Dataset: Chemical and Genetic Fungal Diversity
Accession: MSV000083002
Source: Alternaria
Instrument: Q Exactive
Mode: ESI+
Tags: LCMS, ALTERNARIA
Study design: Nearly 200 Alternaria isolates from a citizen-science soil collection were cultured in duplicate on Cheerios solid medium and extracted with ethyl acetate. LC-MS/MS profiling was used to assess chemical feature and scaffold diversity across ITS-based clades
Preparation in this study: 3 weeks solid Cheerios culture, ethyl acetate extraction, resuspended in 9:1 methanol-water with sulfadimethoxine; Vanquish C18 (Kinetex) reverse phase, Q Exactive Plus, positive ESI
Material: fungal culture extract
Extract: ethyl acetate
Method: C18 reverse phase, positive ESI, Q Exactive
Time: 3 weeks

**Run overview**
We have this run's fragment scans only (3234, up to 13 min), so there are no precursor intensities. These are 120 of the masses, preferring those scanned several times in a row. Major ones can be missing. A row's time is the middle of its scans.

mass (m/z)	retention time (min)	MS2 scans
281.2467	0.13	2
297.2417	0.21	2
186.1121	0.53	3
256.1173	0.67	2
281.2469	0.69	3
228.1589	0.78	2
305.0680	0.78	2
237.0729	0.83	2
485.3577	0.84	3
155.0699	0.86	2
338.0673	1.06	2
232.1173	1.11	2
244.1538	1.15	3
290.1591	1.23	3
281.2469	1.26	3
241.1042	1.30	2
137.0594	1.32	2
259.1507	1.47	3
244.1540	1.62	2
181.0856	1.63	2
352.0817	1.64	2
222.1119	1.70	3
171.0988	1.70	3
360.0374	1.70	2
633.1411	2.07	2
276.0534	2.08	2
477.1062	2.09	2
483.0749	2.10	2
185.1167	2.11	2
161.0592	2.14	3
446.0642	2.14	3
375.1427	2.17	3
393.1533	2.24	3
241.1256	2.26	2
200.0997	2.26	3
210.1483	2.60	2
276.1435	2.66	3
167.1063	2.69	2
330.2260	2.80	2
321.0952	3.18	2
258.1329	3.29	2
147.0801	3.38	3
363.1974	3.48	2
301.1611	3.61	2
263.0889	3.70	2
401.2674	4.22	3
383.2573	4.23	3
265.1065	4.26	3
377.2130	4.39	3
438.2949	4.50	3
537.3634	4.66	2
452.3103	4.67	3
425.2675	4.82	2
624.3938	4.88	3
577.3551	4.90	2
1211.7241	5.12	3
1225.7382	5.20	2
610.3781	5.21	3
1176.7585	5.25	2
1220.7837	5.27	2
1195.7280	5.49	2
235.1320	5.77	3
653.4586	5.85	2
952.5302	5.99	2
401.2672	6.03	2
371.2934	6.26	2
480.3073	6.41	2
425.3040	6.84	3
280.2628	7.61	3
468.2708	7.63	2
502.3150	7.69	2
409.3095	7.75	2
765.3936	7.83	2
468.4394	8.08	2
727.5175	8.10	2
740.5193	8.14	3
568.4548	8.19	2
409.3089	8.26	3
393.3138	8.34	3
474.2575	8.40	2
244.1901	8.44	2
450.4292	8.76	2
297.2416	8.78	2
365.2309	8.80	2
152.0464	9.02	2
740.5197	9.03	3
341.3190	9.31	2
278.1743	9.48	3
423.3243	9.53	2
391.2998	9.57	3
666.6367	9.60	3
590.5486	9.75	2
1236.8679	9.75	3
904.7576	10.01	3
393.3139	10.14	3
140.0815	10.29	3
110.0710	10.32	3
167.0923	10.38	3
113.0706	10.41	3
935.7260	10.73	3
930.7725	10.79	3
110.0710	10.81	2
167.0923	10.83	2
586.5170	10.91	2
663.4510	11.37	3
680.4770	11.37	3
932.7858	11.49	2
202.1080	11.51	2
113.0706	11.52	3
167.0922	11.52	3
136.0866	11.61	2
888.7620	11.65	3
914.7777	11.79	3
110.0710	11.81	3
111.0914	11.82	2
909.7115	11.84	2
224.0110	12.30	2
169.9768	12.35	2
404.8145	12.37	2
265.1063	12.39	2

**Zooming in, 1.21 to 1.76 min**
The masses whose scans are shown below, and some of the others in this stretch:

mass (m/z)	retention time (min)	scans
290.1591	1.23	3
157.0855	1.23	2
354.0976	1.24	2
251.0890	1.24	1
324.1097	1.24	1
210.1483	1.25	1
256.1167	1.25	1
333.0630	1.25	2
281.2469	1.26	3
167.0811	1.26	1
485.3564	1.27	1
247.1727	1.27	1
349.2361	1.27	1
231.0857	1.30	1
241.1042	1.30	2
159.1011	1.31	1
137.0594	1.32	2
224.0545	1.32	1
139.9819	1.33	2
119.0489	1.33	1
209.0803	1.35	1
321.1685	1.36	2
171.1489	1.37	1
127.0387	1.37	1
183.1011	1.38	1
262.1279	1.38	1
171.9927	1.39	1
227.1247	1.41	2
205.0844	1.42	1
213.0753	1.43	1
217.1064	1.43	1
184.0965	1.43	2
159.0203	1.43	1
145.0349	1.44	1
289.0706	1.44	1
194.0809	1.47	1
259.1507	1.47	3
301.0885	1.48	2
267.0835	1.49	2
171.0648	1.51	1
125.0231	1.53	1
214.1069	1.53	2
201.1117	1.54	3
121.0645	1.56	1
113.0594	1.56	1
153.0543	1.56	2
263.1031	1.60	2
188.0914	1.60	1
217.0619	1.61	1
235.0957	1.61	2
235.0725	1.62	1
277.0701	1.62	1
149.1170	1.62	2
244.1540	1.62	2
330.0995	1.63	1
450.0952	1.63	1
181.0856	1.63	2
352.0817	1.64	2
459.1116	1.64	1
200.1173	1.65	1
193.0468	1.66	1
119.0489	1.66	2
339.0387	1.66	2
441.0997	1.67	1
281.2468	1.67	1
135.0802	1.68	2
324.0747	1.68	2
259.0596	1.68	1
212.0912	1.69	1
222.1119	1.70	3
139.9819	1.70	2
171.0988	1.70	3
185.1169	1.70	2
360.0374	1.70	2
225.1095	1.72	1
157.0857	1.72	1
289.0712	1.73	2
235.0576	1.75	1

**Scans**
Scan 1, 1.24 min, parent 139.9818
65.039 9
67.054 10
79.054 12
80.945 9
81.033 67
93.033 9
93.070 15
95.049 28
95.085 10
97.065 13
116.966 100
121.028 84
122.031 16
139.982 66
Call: Not annotated.

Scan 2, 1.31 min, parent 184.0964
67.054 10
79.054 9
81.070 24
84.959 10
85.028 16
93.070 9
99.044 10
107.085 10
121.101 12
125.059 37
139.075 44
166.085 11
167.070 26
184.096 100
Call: C9H14NO3+; most likely C9H13NO3 as [M+H]+. No structure assigned. Confidence 0.90.
Possible structures for C9H13NO3 [M+H]+ (probability):
- 3-Aipta, CC(=O)C1=C(O)C(C(C)C)NC1=O 0.19
- other 0.81
Peak formulas, by exact mass:
- m/z 184.096 precursor
- m/z 167.070 C9H11O3+ (loss of NH3)
- m/z 166.085 C9H12NO2+ (loss of H2O)
- m/z 139.075 C8H11O2+ (loss of CH3NO)
- m/z 125.059 C7H9O2+ (loss of C2H5NO)
- m/z 107.085 C8H11+ (loss of CH3NO3)
- m/z 99.044 C5H7O2+ (loss of C4H7NO)
- m/z 93.070 C7H9+ (loss of C2H5NO3)
- m/z 85.028 C4H5O2+ (loss of C5H9NO)
- m/z 81.070 C6H9+
- m/z 79.054 C6H7+
- m/z 67.054 C5H7+

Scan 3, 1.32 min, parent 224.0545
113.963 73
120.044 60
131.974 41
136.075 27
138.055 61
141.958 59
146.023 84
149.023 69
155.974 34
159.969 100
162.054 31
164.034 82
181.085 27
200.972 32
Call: Ion formula C10H10NO5+; adduct and structure open. Confidence 0.99.
Peak formulas, by exact mass:
- m/z 164.034 C8H6NO3+ (loss of C2H4O2)
- m/z 162.054 C9H8NO2+ (loss of CH2O3)
- m/z 149.023 C8H5O3+ (loss of C2H5NO2)
- m/z 138.055 C7H8NO2+ (loss of C3H2O3)
- m/z 136.075 C8H10NO+ (loss of C2O4)
- m/z 120.044 C7H6NO+

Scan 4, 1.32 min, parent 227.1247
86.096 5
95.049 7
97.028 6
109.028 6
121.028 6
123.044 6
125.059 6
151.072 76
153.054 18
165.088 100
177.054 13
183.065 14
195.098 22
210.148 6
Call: Losses from the precursor: CH4O to 195.098. Fragments with one fitting formula: 153.054 C8H9O3+, 86.096 C5H12N+.

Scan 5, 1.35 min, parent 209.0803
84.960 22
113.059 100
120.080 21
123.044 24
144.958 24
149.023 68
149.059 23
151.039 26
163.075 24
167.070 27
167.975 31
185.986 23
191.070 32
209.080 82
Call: Precursor ion composition C11H13O4+; no structure assigned.
Peak formulas, by exact mass:
- m/z 209.080 precursor
- m/z 191.070 C11H11O3+ (loss of H2O)
- m/z 167.070 C9H11O3+ (loss of C2H2O)
- m/z 163.075 C10H11O2+ (loss of CH2O2)
- m/z 151.039 C8H7O3+ (loss of C3H6O)
- m/z 149.059 C9H9O2+ (loss of C2H4O2)
- m/z 149.023 C8H5O3+ (loss of C3H8O)
- m/z 123.044 C7H7O2+ (loss of C4H6O2)
- m/z 113.059 C6H9O2+ (loss of C5H4O2)

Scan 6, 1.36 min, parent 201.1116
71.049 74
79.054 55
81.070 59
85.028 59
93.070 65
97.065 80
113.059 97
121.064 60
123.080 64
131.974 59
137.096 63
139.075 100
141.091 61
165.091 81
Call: Ion formula C10H17O4+; adduct and structure open. Confidence 1.00.
Peak formulas, by exact mass:
- m/z 165.091 C10H13O2+ (loss of 2 H2O)
- m/z 141.091 C8H13O2+ (loss of C2H4O2)
- m/z 139.075 C8H11O2+ (loss of C2H6O2)
- m/z 137.096 C9H13O+ (loss of CH2O2 + H2O)
- m/z 123.080 C8H11O+ (loss of C2H6O3)
- m/z 121.064 C8H9O+
- m/z 113.059 C6H9O2+ (loss of C4H8O2)
- m/z 97.065 C6H9O+
- m/z 93.070 C7H9+
- m/z 85.028 C4H5O2+
- m/z 81.070 C6H9+
- m/z 79.054 C6H7+
- m/z 71.049 C4H7O+

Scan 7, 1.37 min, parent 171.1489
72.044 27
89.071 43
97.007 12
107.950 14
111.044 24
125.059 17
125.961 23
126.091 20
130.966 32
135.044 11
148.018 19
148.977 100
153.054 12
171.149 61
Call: Best ion formula, uncertain: C9H19N2O+. Much of the strong signal is not assigned to this ion.

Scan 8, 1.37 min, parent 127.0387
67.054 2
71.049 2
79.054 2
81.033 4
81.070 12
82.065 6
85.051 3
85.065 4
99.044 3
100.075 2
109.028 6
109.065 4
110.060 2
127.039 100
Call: Ion formula C6H7O3+; adduct and structure open.

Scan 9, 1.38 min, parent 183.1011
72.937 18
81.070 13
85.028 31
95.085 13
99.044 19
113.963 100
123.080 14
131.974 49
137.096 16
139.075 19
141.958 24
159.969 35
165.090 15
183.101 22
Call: C10H15O3+; most likely C10H14O3 as [M+H]+. No structure assigned. Much of the strong signal is not assigned to this ion.

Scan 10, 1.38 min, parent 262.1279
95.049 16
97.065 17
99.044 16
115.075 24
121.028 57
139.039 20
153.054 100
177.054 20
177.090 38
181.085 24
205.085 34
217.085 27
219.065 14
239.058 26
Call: C11H20NO6+; most likely C11H16O6 as [M+NH4]+. No structure assigned. Confidence 0.96.
Peak formulas, by exact mass:
- m/z 181.085 C10H13O3+
- m/z 177.054 C10H9O3+
- m/z 153.054 C8H9O3+
- m/z 139.039 C7H7O3+
- m/z 121.028 C7H5O2+
- m/z 115.075 C6H11O2+
- m/z 99.044 C5H7O2+
- m/z 97.065 C6H9O+
- m/z 95.049 C6H7O+

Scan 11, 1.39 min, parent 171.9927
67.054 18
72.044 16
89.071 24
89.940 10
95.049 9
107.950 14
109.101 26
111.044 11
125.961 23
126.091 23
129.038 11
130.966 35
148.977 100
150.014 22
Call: Probably not a sample metabolite as such: iron adduct ion, FeC4H8N2O2+. Confidence 0.71.

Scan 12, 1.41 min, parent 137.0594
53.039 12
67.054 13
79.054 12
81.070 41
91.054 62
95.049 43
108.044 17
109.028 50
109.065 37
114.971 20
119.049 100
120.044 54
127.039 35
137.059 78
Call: Ion formula C8H9O2+; adduct and structure open. Confidence 1.00.
Peak formulas, by exact mass:
- m/z 137.059 precursor
- m/z 119.049 C8H7O+ (loss of H2O)
- m/z 109.065 C7H9O+ (loss of CO)
- m/z 109.028 C6H5O2+ (loss of C2H4)
- m/z 95.049 C6H7O+ (loss of C2H2O)
- m/z 91.054 C7H7+ (loss of CH2O2)
- m/z 81.070 C6H9+ (loss of C2O2)
- m/z 79.054 C6H7+ (loss of C2H2O2)
- m/z 67.054 C5H7+ (loss of C3H2O2)
- m/z 53.039 C4H5+ (loss of C4H4O2)

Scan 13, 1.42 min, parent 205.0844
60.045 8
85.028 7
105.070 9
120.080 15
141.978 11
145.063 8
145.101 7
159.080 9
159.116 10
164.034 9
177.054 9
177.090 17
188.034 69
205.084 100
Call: Losses from the precursor: CO to 177.090, C2H4 to 177.054, CH2O2 to 159.080, C2H4O2 to 145.063. Fragments with one fitting formula: 145.101 C11H13+, 105.070 C8H9+, 85.028 C4H5O2+, 60.045 C2H6NO+.

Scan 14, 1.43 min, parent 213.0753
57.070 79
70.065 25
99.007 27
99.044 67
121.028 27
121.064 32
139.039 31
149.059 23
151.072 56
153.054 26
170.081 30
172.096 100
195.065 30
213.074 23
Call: Losses from the precursor: H2O to 195.065, C2H4O2 to 153.054, CH2O2 + H2O to 149.059. Fragments with one fitting formula: 153.054 C8H9O3+, 139.039 C7H7O3+, 121.064 C8H9O+, 99.044 C5H7O2+, 99.007 C4H3O3+, 70.065 C4H8N+, 57.070 C4H9+.

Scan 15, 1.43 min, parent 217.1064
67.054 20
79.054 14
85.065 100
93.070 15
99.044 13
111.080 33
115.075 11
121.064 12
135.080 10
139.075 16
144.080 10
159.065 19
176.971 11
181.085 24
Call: Ion formula C10H17O5+; adduct and structure open. Confidence 0.94.
Peak formulas, by exact mass:
- m/z 181.085 C10H13O3+ (loss of 2 H2O)
- m/z 159.065 C7H11O4+ (loss of C3H6O)
- m/z 139.075 C8H11O2+ (loss of C2H6O3)
- m/z 135.080 C9H11O+
- m/z 121.064 C8H9O+
- m/z 115.075 C6H11O2+
- m/z 111.080 C7H11O+
- m/z 99.044 C5H7O2+
- m/z 93.070 C7H9+
- m/z 85.065 C5H9O+
- m/z 79.054 C6H7+
- m/z 67.054 C5H7+

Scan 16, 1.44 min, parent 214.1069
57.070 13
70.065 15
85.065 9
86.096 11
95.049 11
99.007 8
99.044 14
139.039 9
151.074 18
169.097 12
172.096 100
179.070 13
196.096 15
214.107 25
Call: Ion formula C10H16NO4+; adduct and structure open. Confidence 0.99.
Peak formulas, by exact mass:
- m/z 214.107 precursor
- m/z 196.096 C10H14NO3+ (loss of H2O)
- m/z 179.070 C10H11O3+ (loss of H2O + NH3)
- m/z 172.096 C8H14NO3+ (loss of C2H2O)
- m/z 139.039 C7H7O3+ (loss of C3H9NO)
- m/z 99.044 C5H7O2+
- m/z 99.007 C4H3O3+
- m/z 95.049 C6H7O+
- m/z 86.096 C5H12N+
- m/z 85.065 C5H9O+
- m/z 70.065 C4H8N+
- m/z 57.070 C4H9+

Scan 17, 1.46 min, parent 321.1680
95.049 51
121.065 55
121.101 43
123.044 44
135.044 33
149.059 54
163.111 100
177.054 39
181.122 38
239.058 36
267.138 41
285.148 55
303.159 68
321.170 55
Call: Best ion formula, uncertain: C18H25O5+. Confidence 0.59.
Peak formulas, by exact mass:
- m/z 321.170 precursor
- m/z 303.159 C18H23O4+ (loss of H2O)
- m/z 285.148 C18H21O3+ (loss of 2 H2O)
- m/z 267.138 C18H19O2+ (loss of 3 H2O)
- m/z 181.122 C11H17O2+
- m/z 177.054 C10H9O3+
- m/z 163.111 C11H15O+
- m/z 149.059 C9H9O2+
- m/z 135.044 C8H7O2+
- m/z 123.044 C7H7O2+
- m/z 121.101 C9H13+
- m/z 121.065 C8H9O+
- m/z 95.049 C6H7O+

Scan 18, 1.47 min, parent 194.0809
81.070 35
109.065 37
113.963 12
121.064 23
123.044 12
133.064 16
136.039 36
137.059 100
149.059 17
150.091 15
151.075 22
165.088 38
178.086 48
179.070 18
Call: Ion formula C10H12NO3+; adduct and structure open. Confidence 0.96.
Peak formulas, by exact mass:
- m/z 151.075 C9H11O2+ (loss of HNCO)
- m/z 150.091 C9H12NO+ (loss of CO2)
- m/z 149.059 C9H9O2+ (loss of CH3NO)
- m/z 137.059 C8H9O2+ (loss of C2H3NO)
- m/z 136.039 C7H6NO2+ (loss of C3H6O)
- m/z 133.064 C9H9O+ (loss of CH3NO2)
- m/z 123.044 C7H7O2+ (loss of C3H5NO)
- m/z 121.064 C8H9O+ (loss of C2H3NO2)
- m/z 109.065 C7H9O+ (loss of C3H3NO2)
- m/z 81.070 C6H9+

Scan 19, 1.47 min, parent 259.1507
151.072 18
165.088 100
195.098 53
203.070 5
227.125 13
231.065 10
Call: C9H19N6O3+; most likely C9H18N6O3 as [M+H]+. No structure assigned. Confidence 0.97. Likely class: Triazines.
Possible structures for C9H18N6O3 [M+H]+ (probability):
- COCNc1nc(NCOC)nc(NCOC)n1 0.45
- COCNc1nc(N)nc(N(COC)COC)n1 0.24
- other 0.31
Peak formulas, by exact mass:
- m/z 227.125 C8H15N6O2+ (loss of CH4O)
- m/z 195.098 C7H11N6O+
- m/z 165.088 C6H9N6+

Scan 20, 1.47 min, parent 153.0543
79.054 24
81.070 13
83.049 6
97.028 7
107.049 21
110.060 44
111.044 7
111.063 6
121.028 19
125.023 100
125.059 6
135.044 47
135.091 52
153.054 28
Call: Ion formula C8H9O3+; adduct and structure open. Confidence 1.00.
Peak formulas, by exact mass:
- m/z 153.054 precursor
- m/z 135.044 C8H7O2+ (loss of H2O)
- m/z 125.059 C7H9O2+ (loss of CO)
- m/z 125.023 C6H5O3+ (loss of C2H4)
- m/z 121.028 C7H5O2+ (loss of CH4O)
- m/z 111.044 C6H7O2+ (loss of C2H2O)
- m/z 107.049 C7H7O+ (loss of CH2O2)
- m/z 97.028 C5H5O2+ (loss of C3H4O)
- m/z 83.049 C5H7O+ (loss of C3H2O2)
- m/z 81.070 C6H9+ (loss of C2O3)
- m/z 79.054 C6H7+ (loss of C2H2O3)

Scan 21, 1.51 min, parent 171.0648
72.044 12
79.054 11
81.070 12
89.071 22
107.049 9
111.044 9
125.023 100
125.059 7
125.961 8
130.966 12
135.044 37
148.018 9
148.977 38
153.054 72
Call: C8H11O4+; most likely C8H10O4 as [M+H]+. No structure assigned. Confidence 0.94.
Peak formulas, by exact mass:
- m/z 153.054 C8H9O3+ (loss of H2O)
- m/z 135.044 C8H7O2+ (loss of 2 H2O)
- m/z 125.059 C7H9O2+ (loss of CH2O2)
- m/z 125.023 C6H5O3+ (loss of C2H6O)
- m/z 111.044 C6H7O2+ (loss of C2H4O2)
- m/z 107.049 C7H7O+ (loss of CH2O2 + H2O)
- m/z 81.070 C6H9+ (loss of C2H2O4)
- m/z 79.054 C6H7+ (loss of C2H4O4)

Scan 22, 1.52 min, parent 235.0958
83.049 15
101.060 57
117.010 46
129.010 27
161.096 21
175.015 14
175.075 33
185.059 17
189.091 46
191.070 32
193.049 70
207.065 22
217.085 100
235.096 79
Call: Ion formula C13H15O4+; adduct and structure open. Confidence 1.00.
Possible structures for C13H14O4 [M+H]+ (probability):
- 4,6-dimethoxy-3-prop-2-enyl-3H-2-benzofuran-1-one, C=CCC1OC(=O)c2cc(OC)cc(OC)c21 0.05
- 5,7-dimethoxy-3-prop-2-enyl-3H-2-benzofuran-1-one, C=CCC1OC(=O)c2c(OC)cc(OC)cc21 0.04
- 3-butylidene-7-hydroxy-5-methoxy-2-benzofuran-1-one, CCCC=C1OC(=O)c2c(O)cc(OC)cc21 0.04
- Coixinden B, COC1=CC(O)(C(C)=O)c2ccc(OC)cc21 0.03
- other 0.84
Peak formulas, by exact mass:
- m/z 235.096 precursor
- m/z 217.085 C13H13O3+ (loss of H2O)
- m/z 207.065 C11H11O4+ (loss of C2H4)
- m/z 193.049 C10H9O4+ (loss of C3H6)
- m/z 191.070 C11H11O3+ (loss of C2H4O)
- m/z 189.091 C12H13O2+ (loss of CH2O2)
- m/z 185.059 C12H9O2+
- m/z 175.075 C11H11O2+ (loss of C2H4O2)
- m/z 161.096 C11H13O+ (loss of C2H2O3)
- m/z 101.060 C5H9O2+
- m/z 83.049 C5H7O+

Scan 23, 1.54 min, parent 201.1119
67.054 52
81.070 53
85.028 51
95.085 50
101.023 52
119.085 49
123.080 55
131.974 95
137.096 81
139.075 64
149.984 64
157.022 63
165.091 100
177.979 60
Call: Ion formula C10H17O4+; adduct and structure open. Confidence 0.98.
Peak formulas, by exact mass:
- m/z 165.091 C10H13O2+ (loss of 2 H2O)
- m/z 139.075 C8H11O2+ (loss of C2H6O2)
- m/z 137.096 C9H13O+ (loss of CH2O2 + H2O)
- m/z 123.080 C8H11O+ (loss of C2H6O3)
- m/z 119.085 C9H11+
- m/z 101.023 C4H5O3+
- m/z 95.085 C7H11+
- m/z 85.028 C4H5O2+
- m/z 81.070 C6H9+
- m/z 67.054 C5H7+

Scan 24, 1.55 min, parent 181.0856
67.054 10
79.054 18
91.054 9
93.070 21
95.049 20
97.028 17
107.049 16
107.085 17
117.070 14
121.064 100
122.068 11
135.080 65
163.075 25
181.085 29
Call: Ion formula C10H13O3+; adduct and structure open. Confidence 1.00.
Peak formulas, by exact mass:
- m/z 181.085 precursor
- m/z 163.075 C10H11O2+ (loss of H2O)
- m/z 135.080 C9H11O+ (loss of CH2O2)
- m/z 121.064 C8H9O+ (loss of C2H4O2)
- m/z 117.070 C9H9+ (loss of CH2O2 + H2O)
- m/z 107.085 C8H11+ (loss of C2H2O3)
- m/z 107.049 C7H7O+ (loss of C3H6O2)
- m/z 97.028 C5H5O2+ (loss of C5H8O)
- m/z 95.049 C6H7O+ (loss of C4H6O2)
- m/z 93.070 C7H9+ (loss of C3H4O3)
- m/z 91.054 C7H7+ (loss of C3H6O3)
- m/z 79.054 C6H7+
- m/z 67.054 C5H7+

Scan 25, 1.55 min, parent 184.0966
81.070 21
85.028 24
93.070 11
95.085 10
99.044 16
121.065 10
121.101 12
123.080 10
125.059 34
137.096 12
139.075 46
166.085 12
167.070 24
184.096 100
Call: C9H14NO3+; most likely C9H13NO3 as [M+H]+. No structure assigned. Confidence 0.89.
Possible structures for C9H13NO3 [M+H]+ (probability):
- 3-Aipta, CC(=O)C1=C(O)C(C(C)C)NC1=O 0.19
- other 0.81
Peak formulas, by exact mass:
- m/z 184.096 precursor
- m/z 167.070 C9H11O3+ (loss of NH3)
- m/z 166.085 C9H12NO2+ (loss of H2O)
- m/z 139.075 C8H11O2+ (loss of CH3NO)
- m/z 125.059 C7H9O2+ (loss of C2H5NO)
- m/z 123.080 C8H11O+ (loss of CH3NO2)
- m/z 121.065 C8H9O+ (loss of CH5NO2)
- m/z 99.044 C5H7O2+ (loss of C4H7NO)
- m/z 95.085 C7H11+ (loss of C2H3NO3)
- m/z 93.070 C7H9+ (loss of C2H5NO3)
- m/z 85.028 C4H5O2+ (loss of C5H9NO)
- m/z 81.070 C6H9+

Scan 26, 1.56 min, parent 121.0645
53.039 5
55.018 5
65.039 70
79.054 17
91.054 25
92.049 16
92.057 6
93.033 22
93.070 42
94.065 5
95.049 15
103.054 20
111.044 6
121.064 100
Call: Ion formula C8H9O+; adduct and structure open. Confidence 1.00.
Peak formulas, by exact mass:
- m/z 121.064 precursor
- m/z 103.054 C8H7+ (loss of H2O)
- m/z 95.049 C6H7O+ (loss of C2H2)
- m/z 93.070 C7H9+ (loss of CO)
- m/z 93.033 C6H5O+ (loss of C2H4)
- m/z 91.054 C7H7+ (loss of CH2O)
- m/z 79.054 C6H7+ (loss of C2H2O)
- m/z 65.039 C5H5+ (loss of C3H4O)
- m/z 55.018 C3H3O+ (loss of C5H6)
- m/z 53.039 C4H5+ (loss of C4H4O)

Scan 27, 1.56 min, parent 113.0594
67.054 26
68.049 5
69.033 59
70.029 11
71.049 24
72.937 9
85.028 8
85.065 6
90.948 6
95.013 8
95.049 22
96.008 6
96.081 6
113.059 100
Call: Ion formula C6H9O2+; adduct and structure open. Confidence 1.00.
Possible structures for C6H10O3 [M+H-H2O]+ (probability):
- (Hydroxyethyl)methacrylate, C=C(C)C(=O)OCCO 0.14
- other 0.86
Peak formulas, by exact mass:
- m/z 113.059 precursor
- m/z 95.049 C6H7O+ (loss of H2O)
- m/z 85.065 C5H9O+ (loss of CO)
- m/z 85.028 C4H5O2+ (loss of C2H4)
- m/z 71.049 C4H7O+ (loss of C2H2O)
- m/z 69.033 C4H5O+ (loss of C2H4O)
- m/z 67.054 C5H7+ (loss of CH2O2)

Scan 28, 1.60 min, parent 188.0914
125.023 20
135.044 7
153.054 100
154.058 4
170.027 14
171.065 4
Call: C8H14NO4+; most likely C8H10O4 as [M+NH4]+. No structure assigned. Confidence 0.99. Likely class: Furans.
Peak formulas, by exact mass:
- m/z 153.054 C8H9O3+ (loss of H2O + NH3)
- m/z 135.044 C8H7O2+ (loss of 2 H2O + NH3)
- m/z 125.023 C6H5O3+

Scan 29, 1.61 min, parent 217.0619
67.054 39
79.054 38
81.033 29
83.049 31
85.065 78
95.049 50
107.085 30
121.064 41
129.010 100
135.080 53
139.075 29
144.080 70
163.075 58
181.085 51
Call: Best ion formula, uncertain: C10H14ClO3+. Confidence 0.82.
Peak formulas, by exact mass:
- m/z 181.085 C10H13O3+ (loss of HCl)
- m/z 163.075 C10H11O2+
- m/z 139.075 C8H11O2+ (loss of C2H3ClO)
- m/z 135.080 C9H11O+ (loss of CH3ClO2)
- m/z 129.010 C6H6ClO+ (loss of C4H8O2)
- m/z 121.064 C8H9O+ (loss of C2H5ClO2)
- m/z 107.085 C8H11+
- m/z 95.049 C6H7O+
- m/z 85.065 C5H9O+
- m/z 83.049 C5H7O+
- m/z 81.033 C5H5O+
- m/z 79.054 C6H7+
- m/z 67.054 C5H7+

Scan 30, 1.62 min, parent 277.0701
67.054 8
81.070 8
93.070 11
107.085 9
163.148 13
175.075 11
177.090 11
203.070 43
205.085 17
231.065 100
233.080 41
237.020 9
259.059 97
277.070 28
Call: C14H13O6+; most likely C14H12O6 as [M+H]+. No structure assigned. Confidence 0.95.
Peak formulas, by exact mass:
- m/z 277.070 precursor
- m/z 259.059 C14H11O5+ (loss of H2O)
- m/z 233.080 C13H13O4+ (loss of CO2)
- m/z 231.065 C13H11O4+ (loss of CH2O2)
- m/z 205.085 C12H13O3+ (loss of C2O3)
- m/z 203.070 C12H11O3+ (loss of C2H2O3)
- m/z 177.090 C11H13O2+ (loss of C3O4)
- m/z 175.075 C11H11O2+
- m/z 93.070 C7H9+
- m/z 81.070 C6H9+
- m/z 67.054 C5H7+

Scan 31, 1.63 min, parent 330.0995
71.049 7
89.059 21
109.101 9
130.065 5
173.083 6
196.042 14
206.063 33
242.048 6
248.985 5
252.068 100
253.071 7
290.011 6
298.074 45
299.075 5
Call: C14H20NO6S+; most likely C14H19NO6S as [M+H]+. No structure assigned. Confidence 0.96.
Peak formulas, by exact mass:
- m/z 298.074 C13H16NO5S+ (loss of CH4O)
- m/z 252.068 C12H14NO3S+ (loss of C2H6O3)
- m/z 242.048 C10H12NO4S+ (loss of C4H8O2)
- m/z 206.063 C11H12NOS+
- m/z 196.042 C9H10NO2S+
- m/z 130.065 C9H8N+
- m/z 109.101 C8H13+
- m/z 89.059 C4H9O2+
- m/z 71.049 C4H7O+

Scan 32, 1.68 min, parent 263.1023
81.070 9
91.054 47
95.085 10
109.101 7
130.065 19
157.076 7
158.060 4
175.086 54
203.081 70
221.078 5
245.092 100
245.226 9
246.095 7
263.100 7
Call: C13H15N2O4+; most likely C13H14N2O4 as [M+H]+. No structure assigned. Confidence 0.98. Likely class: Carboxylic acids and derivatives.
Possible structures for C13H14N2O4 [M+H]+ (probability):
- O=C(O)CC1NC(=O)C(Cc2ccccc2)NC1=O 0.46
- other 0.54
Peak formulas, by exact mass:
- m/z 263.100 precursor
- m/z 245.092 C13H13N2O3+ (loss of H2O)
- m/z 203.081 C11H11N2O2+ (loss of C2H4O2)
- m/z 175.086 C10H11N2O+ (loss of C3H4O3)
- m/z 158.060 C10H8NO+
- m/z 157.076 C10H9N2+
- m/z 130.065 C9H8N+
- m/z 95.085 C7H11+
- m/z 91.054 C7H7+
- m/z 81.070 C6H9+

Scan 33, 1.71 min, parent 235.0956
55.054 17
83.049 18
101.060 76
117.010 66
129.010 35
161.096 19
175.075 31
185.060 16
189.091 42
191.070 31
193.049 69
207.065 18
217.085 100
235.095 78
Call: Ion formula C13H15O4+; adduct and structure open. Confidence 0.99.
Possible structures for C13H14O4 [M+H]+ (probability):
- 5,7-dimethoxy-3-prop-2-enyl-3H-2-benzofuran-1-one, C=CCC1OC(=O)c2c(OC)cc(OC)cc21 0.05
- Coixinden B, COC1=CC(O)(C(C)=O)c2ccc(OC)cc21 0.04
- 4,6-dimethoxy-3-prop-2-enyl-3H-2-benzofuran-1-one, C=CCC1OC(=O)c2cc(OC)cc(OC)c21 0.04
- other 0.87
Peak formulas, by exact mass:
- m/z 235.095 precursor
- m/z 217.085 C13H13O3+ (loss of H2O)
- m/z 207.065 C11H11O4+ (loss of C2H4)
- m/z 193.049 C10H9O4+ (loss of C3H6)
- m/z 191.070 C11H11O3+ (loss of C2H4O)
- m/z 189.091 C12H13O2+ (loss of CH2O2)
- m/z 185.060 C12H9O2+
- m/z 175.075 C11H11O2+ (loss of C2H4O2)
- m/z 161.096 C11H13O+ (loss of C2H2O3)
- m/z 101.060 C5H9O2+
- m/z 83.049 C5H7O+
- m/z 55.054 C4H7+

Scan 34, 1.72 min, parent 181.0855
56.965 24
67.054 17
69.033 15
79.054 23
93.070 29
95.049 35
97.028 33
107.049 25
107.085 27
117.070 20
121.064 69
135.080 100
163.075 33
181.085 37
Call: Ion formula C10H13O3+; adduct and structure open. Confidence 1.00.
Peak formulas, by exact mass:
- m/z 181.085 precursor
- m/z 163.075 C10H11O2+ (loss of H2O)
- m/z 135.080 C9H11O+ (loss of CH2O2)
- m/z 121.064 C8H9O+ (loss of C2H4O2)
- m/z 117.070 C9H9+ (loss of CH2O2 + H2O)
- m/z 107.085 C8H11+ (loss of C2H2O3)
- m/z 107.049 C7H7O+ (loss of C3H6O2)
- m/z 97.028 C5H5O2+ (loss of C5H8O)
- m/z 95.049 C6H7O+ (loss of C4H6O2)
- m/z 93.070 C7H9+ (loss of C3H4O3)
- m/z 79.054 C6H7+
- m/z 69.033 C4H5O+
- m/z 67.054 C5H7+

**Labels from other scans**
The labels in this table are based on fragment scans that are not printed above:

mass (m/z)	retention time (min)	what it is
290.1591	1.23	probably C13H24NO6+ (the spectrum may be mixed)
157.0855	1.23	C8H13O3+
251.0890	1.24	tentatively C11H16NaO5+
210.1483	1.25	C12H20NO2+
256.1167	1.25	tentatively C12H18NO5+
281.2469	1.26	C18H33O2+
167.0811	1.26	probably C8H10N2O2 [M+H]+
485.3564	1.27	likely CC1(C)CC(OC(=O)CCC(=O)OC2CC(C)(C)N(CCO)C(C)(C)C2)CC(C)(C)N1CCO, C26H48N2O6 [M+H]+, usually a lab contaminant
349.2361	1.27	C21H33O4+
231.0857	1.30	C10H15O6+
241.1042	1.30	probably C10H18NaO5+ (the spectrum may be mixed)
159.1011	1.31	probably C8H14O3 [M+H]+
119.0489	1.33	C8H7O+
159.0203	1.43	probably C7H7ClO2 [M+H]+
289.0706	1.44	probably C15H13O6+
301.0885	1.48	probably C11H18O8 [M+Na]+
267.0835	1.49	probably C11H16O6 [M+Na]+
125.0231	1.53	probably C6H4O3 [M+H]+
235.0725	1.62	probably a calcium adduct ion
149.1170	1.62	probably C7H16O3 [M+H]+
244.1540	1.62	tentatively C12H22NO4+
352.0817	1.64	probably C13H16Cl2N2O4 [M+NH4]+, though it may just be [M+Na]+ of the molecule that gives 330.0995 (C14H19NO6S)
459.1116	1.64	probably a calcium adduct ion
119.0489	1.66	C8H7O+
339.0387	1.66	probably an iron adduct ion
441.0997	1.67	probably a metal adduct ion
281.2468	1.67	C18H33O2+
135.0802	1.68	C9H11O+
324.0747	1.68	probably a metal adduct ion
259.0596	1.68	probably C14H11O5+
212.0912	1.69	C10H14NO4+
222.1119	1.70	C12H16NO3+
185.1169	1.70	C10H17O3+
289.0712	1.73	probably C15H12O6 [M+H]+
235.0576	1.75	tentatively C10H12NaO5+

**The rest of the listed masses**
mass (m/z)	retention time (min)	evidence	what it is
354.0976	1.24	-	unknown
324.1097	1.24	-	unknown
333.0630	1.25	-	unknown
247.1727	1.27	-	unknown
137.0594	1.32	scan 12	C8H9O2+
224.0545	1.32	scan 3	C10H10NO5+
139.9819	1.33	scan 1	unknown
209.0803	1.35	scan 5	C11H13O4+
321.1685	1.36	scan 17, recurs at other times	tentatively C18H25O5+ (perhaps background, or a peak's tail)
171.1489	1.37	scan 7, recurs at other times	tentatively C9H19N2O+ (the spectrum may be mixed) (perhaps background, or a peak's tail)
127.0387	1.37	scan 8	probably C6H7O3+
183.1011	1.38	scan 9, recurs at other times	probably C10H14O3 [M+H]+ (the spectrum may be mixed) (perhaps background, or a peak's tail)
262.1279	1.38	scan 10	probably C11H16O6 [M+NH4]+
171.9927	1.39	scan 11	probably an iron adduct ion
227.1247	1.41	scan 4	unknown
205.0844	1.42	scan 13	unknown
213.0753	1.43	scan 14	unknown
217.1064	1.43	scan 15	C10H17O5+
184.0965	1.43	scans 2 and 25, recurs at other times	probably C9H13NO3 [M+H]+ (perhaps background, or a peak's tail)
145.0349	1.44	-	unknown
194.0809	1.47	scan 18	C10H12NO3+
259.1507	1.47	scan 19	probably C9H18N6O3 [M+H]+
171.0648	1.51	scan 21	probably C8H10O4 [M+H]+
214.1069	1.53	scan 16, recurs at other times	C10H16NO4+ (perhaps background, or a peak's tail)
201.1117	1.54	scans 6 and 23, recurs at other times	C10H17O4+ (perhaps background, or a peak's tail)
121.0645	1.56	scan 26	C8H9O+
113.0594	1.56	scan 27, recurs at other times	C6H9O2+ (perhaps background, or a peak's tail)
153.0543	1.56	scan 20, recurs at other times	C8H9O3+ (perhaps background, or a peak's tail)
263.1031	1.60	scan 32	probably C13H14N2O4 [M+H]+
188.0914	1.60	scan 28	probably C8H10O4 [M+NH4]+
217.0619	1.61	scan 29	tentatively C10H14ClO3+
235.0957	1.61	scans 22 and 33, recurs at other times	C13H15O4+ (perhaps background, or a peak's tail)
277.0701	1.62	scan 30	probably C14H12O6 [M+H]+
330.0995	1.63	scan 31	probably C14H19NO6S [M+H]+
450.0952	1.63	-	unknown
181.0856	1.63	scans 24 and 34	C10H13O3+
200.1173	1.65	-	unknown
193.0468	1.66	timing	probably [M+Na]+ of the molecule that gives 188.0914 (C8H10O4)
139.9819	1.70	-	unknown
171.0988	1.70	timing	probably [M+Na]+ of the molecule that gives 149.1170 (C7H16O3)
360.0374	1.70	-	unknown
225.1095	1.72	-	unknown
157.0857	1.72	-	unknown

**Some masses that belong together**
- At 1.60 min, 2 masses probably come from one molecule, C8H10O4: 188.0914 [M+NH4]+ and 193.0468 [M+Na]+.
- At 1.62 min, 2 masses probably come from one molecule, C7H16O3: 149.1170 [M+H]+ and 171.0988 [M+Na]+.